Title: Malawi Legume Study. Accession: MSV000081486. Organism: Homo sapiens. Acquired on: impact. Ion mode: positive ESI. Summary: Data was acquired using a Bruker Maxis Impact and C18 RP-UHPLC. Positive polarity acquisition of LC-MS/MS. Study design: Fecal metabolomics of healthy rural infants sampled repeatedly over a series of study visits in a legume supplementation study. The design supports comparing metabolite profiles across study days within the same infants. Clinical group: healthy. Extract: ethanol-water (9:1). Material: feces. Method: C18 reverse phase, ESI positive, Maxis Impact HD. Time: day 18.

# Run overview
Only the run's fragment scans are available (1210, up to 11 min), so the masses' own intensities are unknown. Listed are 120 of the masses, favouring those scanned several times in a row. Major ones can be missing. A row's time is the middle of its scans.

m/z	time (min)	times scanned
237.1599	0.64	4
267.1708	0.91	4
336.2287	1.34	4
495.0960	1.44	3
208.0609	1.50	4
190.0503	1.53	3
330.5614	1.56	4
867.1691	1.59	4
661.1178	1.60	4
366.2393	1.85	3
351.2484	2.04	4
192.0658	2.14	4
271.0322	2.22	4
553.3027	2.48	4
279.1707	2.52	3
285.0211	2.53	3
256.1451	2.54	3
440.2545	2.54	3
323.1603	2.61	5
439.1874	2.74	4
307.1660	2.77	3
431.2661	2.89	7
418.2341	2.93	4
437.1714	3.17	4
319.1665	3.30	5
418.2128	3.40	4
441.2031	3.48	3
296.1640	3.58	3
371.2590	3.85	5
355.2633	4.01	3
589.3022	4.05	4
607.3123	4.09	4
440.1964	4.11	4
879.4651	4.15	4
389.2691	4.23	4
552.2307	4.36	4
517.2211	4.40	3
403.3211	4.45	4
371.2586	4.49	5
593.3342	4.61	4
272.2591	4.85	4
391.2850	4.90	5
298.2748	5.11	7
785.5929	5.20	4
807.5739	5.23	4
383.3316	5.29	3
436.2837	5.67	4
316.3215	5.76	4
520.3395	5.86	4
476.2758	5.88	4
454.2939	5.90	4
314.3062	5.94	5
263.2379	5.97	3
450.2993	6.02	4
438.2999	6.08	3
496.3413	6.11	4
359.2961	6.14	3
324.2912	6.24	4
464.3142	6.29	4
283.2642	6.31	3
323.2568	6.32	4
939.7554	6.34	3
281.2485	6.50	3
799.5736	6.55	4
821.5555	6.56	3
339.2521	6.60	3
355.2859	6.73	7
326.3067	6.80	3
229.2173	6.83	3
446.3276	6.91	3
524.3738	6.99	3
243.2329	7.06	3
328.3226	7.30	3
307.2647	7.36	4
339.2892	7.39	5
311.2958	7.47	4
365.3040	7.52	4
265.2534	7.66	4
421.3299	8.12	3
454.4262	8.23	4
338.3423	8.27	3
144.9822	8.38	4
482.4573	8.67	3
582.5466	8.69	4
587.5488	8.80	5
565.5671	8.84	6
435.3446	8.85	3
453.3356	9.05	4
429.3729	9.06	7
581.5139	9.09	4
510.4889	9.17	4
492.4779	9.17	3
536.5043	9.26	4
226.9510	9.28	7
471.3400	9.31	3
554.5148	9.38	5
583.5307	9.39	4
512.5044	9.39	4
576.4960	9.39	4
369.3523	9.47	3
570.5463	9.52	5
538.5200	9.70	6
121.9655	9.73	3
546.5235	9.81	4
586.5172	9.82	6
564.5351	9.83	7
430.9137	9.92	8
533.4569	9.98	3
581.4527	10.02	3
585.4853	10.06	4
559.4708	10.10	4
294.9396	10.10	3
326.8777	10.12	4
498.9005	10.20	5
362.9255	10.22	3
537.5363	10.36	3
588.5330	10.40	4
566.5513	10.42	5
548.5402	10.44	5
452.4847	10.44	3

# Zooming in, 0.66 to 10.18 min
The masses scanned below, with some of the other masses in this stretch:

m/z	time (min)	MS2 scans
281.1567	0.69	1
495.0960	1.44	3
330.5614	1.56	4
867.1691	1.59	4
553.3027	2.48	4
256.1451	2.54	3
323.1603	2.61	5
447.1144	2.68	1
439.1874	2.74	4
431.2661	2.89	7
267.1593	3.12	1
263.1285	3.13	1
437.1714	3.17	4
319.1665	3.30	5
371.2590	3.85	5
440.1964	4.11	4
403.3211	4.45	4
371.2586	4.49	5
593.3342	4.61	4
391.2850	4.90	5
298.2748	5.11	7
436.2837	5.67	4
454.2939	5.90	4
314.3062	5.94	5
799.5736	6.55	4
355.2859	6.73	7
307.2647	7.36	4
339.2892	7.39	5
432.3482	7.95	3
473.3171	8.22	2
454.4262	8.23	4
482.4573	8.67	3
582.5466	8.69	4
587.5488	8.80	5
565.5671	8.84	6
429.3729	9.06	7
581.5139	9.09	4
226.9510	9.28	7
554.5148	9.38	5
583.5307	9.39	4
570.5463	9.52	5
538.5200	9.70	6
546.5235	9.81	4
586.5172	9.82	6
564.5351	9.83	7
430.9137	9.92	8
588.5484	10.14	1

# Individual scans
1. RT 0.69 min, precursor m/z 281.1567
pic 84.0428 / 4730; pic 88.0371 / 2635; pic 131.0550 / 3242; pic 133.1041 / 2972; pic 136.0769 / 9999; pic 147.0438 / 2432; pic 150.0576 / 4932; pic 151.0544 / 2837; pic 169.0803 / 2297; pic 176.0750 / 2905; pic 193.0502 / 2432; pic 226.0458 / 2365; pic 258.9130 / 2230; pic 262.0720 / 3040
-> Unknown.

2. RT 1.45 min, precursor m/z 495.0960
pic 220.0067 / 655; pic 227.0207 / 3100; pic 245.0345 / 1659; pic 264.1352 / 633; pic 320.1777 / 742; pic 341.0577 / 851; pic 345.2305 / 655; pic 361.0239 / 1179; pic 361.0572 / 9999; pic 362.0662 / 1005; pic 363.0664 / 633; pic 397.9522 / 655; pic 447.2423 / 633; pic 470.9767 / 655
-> Ranked ion formulas (unconfirmed): C22H23O11S+, score 0.28.

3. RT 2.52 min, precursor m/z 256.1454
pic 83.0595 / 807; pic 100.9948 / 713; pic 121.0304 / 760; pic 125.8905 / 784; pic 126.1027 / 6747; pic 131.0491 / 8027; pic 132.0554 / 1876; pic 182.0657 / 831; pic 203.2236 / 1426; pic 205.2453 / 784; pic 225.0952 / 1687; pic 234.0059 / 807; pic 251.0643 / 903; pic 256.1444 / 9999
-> Tentative composition C15H18N3O+.
Peak assignments:
- 256.1444 precursor
- 131.0491 C9H7O+
- 126.1027 C6H12N3+
- 83.0595 C4H7N2+

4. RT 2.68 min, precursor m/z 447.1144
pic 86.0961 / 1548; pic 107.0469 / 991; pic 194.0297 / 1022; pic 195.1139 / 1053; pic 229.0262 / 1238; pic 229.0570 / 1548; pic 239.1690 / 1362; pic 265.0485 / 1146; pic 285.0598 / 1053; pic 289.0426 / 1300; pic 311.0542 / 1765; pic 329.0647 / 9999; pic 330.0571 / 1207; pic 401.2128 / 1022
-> Losses from the precursor: C6H10O5 to 285.0598. By mass alone: 86.0961 C5H12N+.

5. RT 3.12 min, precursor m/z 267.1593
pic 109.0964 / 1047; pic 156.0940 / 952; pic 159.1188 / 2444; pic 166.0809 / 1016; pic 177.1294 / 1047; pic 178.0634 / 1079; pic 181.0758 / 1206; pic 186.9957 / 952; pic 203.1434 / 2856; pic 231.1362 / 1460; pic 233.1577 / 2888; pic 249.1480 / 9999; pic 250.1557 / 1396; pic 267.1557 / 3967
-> Ion C15H23O4+, likely [M+H]+ of C15H22O4; structure open.
Chance of each structure for C15H22O4 [M+H]+:
- CC1=COC2OC3(C)CCC4C(C)CCC1C24OO3 0.32
- other 0.68
Peak assignments:
- 249.1480 C15H21O3+ (loss of H2O)
- 231.1362 C15H19O2+ (loss of 2 H2O)
- 203.1434 C14H19O+ (loss of CH2O2 + H2O)

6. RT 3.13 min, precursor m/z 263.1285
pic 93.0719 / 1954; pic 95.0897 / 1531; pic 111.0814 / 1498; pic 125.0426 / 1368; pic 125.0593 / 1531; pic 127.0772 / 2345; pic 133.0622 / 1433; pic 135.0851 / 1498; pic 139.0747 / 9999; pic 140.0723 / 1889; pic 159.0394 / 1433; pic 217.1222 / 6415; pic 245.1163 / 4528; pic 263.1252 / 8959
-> Ranked ion formulas (unconfirmed): C15H19O4+, score 0.92. Under C15H19O4+: assigned product ions: 245.1163 C15H17O3+, 217.1222 C14H17O2+, 139.0747 C8H11O2+, 125.0593 C7H9O2+, 111.0814 C7H11O+. Losses from the precursor: H2O to 245.1163, CH2O2 to 217.1222.

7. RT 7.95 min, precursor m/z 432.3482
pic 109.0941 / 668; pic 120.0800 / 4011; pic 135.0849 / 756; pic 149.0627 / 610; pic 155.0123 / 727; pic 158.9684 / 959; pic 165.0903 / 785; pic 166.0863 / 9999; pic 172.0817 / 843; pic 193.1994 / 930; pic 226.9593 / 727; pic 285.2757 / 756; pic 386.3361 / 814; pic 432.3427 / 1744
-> The ion is C27H46NO3+.
Peak assignments:
- 432.3427 precursor
- 166.0863 C9H12NO2+
- 165.0903 C10H13O2+
- 120.0800 C8H10N+

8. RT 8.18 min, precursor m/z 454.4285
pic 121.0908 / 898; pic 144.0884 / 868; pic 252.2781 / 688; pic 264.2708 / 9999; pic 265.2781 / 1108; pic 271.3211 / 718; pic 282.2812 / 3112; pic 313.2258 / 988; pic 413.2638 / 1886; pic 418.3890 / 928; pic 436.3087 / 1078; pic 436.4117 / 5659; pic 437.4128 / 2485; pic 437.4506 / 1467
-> Fragments are those of a ceramide. Mass fits Cer 28:1;O2, C28H55NO3, as [M+H]+.
Peak assignments:
- 436.4117 C28H54NO2+ (loss of H2O)
- 282.2812 C18H36NO+
- 264.2708 C18H34N+

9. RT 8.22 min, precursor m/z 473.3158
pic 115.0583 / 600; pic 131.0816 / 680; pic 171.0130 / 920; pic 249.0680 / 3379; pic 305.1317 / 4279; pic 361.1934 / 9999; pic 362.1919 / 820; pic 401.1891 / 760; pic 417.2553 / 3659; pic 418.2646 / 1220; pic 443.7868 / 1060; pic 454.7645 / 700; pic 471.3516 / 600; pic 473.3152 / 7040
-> Ion C29H46O3P+, likely [M+H]+ of C29H45O3P; structure open.
Chance of each structure for C29H45O3P [M+H]+:
- CC(C)(C)c1ccc(OP(C)(=O)Oc2ccc(C(C)(C)C)cc2C(C)(C)C)c(C(C)(C)C)c1 0.25
- bis(2,4-ditert-butylphenyl) methyl phosphite, COP(Oc1ccc(C(C)(C)C)cc1C(C)(C)C)Oc1ccc(C(C)(C)C)cc1C(C)(C)C 0.14
- Cc1cc(C(C)(C)C)c(OP(O)Oc2ccc(C(C)(C)C)cc2C(C)(C)C)c(C(C)(C)C)c1 0.11
- other 0.50
Peak assignments:
- 473.3152 precursor
- 417.2553 C25H38O3P+ (loss of C4H8)
- 361.1934 C21H30O3P+
- 305.1317 C17H22O3P+

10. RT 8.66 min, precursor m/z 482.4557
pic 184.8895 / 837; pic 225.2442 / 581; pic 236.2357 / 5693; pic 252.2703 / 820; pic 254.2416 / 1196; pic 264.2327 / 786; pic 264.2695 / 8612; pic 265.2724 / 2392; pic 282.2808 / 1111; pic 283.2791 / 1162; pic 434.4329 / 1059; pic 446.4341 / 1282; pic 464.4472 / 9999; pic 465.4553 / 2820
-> Lipid: Cer 30:1;O2 (C30H59NO3, [M+H]+).
Peak assignments:
- 464.4472 C30H58NO2+ (loss of H2O)
- 446.4341 C30H56NO+ (loss of 2 H2O)
- 434.4329 C29H56NO+ (loss of CH4O2)
- 282.2808 C18H36NO+
- 264.2695 C18H34N+
- 264.2327 C17H30NO+
- 252.2703 C17H34N+
- 236.2357 C16H30N+

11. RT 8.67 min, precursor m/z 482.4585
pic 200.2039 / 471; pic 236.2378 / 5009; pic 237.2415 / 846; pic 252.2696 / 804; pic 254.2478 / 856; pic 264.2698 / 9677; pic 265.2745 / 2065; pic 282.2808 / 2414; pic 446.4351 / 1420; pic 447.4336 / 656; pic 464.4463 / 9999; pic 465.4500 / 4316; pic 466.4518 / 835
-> ceramide; Cer 30:1;O2; C30H59NO3; [M+H]+.
Peak assignments:
- 464.4463 C30H58NO2+ (loss of H2O)
- 446.4351 C30H56NO+ (loss of 2 H2O)
- 282.2808 C18H36NO+
- 264.2698 C18H34N+
- 254.2478 C16H32NO+
- 252.2696 C17H34N+
- 236.2378 C16H30N+

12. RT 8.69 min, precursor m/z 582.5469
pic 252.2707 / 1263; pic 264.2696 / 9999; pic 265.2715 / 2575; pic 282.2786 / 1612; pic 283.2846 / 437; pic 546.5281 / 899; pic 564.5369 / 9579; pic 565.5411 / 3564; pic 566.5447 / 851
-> Ion C36H72NO4+, likely [M+H]+ of C36H71NO4; structure open.
Peak assignments:
- 564.5369 C36H70NO3+ (loss of H2O)
- 546.5281 C36H68NO2+ (loss of 2 H2O)
- 282.2786 C18H36NO+
- 264.2696 C18H34N+
- 252.2707 C17H34N+

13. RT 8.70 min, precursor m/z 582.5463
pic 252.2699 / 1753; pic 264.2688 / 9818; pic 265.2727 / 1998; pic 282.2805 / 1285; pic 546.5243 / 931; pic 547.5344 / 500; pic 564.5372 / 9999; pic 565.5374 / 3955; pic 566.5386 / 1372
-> Ion C36H72NO4+, likely [M+H]+ of C36H71NO4; structure open.
Peak assignments:
- 564.5372 C36H70NO3+ (loss of H2O)
- 546.5243 C36H68NO2+ (loss of 2 H2O)
- 282.2805 C18H36NO+
- 264.2688 C18H34N+
- 252.2699 C17H34N+

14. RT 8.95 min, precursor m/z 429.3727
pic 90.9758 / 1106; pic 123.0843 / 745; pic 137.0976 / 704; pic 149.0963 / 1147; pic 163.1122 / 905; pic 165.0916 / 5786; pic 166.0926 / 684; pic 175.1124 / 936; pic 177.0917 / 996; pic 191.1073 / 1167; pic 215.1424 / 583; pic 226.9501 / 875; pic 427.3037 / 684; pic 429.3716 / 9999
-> The ion is C29H49O2+.
Peak assignments:
- 429.3716 precursor
- 215.1424 C15H19O+
- 191.1073 C12H15O2+
- 177.0917 C11H13O2+
- 175.1124 C12H15O+
- 165.0916 C10H13O2+
- 163.1122 C11H15O+
- 149.0963 C10H13O+
- 137.0976 C9H13O+

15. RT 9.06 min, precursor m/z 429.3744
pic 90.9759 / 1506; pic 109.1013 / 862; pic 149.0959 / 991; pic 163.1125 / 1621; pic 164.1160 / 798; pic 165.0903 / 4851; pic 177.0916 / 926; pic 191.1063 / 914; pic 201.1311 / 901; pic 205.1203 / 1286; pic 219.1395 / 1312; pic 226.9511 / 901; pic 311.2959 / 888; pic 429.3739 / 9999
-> The ion is C29H49O2+.
Peak assignments:
- 429.3739 precursor
- 311.2959 C20H39O2+
- 219.1395 C14H19O2+
- 191.1063 C12H15O2+
- 177.0916 C11H13O2+
- 165.0903 C10H13O2+
- 163.1125 C11H15O+
- 149.0959 C10H13O+
- 109.1013 C8H13+

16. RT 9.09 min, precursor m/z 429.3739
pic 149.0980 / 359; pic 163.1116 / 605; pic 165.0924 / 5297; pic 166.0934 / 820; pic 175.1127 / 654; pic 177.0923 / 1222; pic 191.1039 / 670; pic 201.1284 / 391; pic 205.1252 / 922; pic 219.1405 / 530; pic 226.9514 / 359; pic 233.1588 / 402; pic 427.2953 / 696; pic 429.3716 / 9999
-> The ion is C29H49O2+.
Peak assignments:
- 429.3716 precursor
- 201.1284 C14H17O+
- 177.0923 C11H13O2+
- 175.1127 C12H15O+
- 165.0924 C10H13O2+
- 163.1116 C11H15O+

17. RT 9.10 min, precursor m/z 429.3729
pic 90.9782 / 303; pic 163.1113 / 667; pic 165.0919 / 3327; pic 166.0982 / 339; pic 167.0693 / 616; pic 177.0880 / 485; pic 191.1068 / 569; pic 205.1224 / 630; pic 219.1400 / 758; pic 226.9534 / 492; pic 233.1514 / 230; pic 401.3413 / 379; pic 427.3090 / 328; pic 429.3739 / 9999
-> The ion is C29H49O2+.
Peak assignments:
- 429.3739 precursor
- 401.3413 C27H45O2+ (loss of C2H4)
- 219.1400 C14H19O2+
- 205.1224 C13H17O2+
- 191.1068 C12H15O2+
- 165.0919 C10H13O2+
- 163.1113 C11H15O+

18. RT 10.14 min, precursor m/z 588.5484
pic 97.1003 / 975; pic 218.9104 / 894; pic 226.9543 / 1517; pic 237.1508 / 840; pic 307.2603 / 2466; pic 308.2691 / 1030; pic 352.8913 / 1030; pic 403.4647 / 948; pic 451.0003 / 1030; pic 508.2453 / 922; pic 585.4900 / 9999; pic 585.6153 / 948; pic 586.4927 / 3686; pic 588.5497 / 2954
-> By mass alone: 97.1003 C7H13+.

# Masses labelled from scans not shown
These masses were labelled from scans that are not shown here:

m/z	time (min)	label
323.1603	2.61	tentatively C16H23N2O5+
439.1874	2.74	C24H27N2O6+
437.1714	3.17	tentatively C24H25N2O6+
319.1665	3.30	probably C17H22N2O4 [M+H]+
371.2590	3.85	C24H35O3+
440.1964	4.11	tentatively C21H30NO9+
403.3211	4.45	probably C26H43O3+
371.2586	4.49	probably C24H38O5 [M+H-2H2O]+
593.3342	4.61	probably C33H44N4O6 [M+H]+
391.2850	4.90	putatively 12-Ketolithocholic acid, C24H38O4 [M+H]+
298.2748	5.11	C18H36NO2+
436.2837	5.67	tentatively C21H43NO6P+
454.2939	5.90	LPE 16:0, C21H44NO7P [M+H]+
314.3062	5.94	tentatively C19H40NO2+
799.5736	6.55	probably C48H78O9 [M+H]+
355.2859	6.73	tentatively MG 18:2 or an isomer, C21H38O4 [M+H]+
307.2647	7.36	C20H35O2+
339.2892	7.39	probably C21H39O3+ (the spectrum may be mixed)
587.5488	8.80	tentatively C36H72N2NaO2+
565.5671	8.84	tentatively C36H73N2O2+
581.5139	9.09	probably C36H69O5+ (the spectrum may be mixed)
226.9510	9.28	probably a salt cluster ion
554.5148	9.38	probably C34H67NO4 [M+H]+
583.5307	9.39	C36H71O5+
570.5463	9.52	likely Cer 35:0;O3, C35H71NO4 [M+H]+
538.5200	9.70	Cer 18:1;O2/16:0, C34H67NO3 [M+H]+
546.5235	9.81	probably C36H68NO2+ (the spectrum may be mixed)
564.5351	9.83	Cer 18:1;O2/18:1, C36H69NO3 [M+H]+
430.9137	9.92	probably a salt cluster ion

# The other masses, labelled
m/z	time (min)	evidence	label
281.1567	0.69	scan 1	no label
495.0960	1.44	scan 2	no label
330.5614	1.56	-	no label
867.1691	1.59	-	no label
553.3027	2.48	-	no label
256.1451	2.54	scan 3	tentatively C15H18N3O+
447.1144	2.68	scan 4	no label
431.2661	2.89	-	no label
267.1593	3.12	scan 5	probably C15H22O4 [M+H]+
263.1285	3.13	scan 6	no label
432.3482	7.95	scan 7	C27H46NO3+
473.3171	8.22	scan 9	probably C29H45O3P [M+H]+
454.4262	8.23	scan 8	Cer 28:1;O2, C28H55NO3 [M+H]+
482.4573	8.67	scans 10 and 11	Cer 30:1;O2, C30H59NO3 [M+H]+
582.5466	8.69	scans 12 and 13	probably C36H71NO4 [M+H]+
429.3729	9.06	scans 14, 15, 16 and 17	C29H49O2+
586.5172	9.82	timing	probably [M+Na]+ of the molecule that gives 564.5351 (Cer 18:1;O2/18:1)
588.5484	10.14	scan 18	no label

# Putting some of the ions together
- At 9.83 min, 2 masses probably come from one molecule, Cer 18:1;O2/18:1 (C36H69NO3): 564.5351 [M+H]+ and 586.5172 [M+Na]+.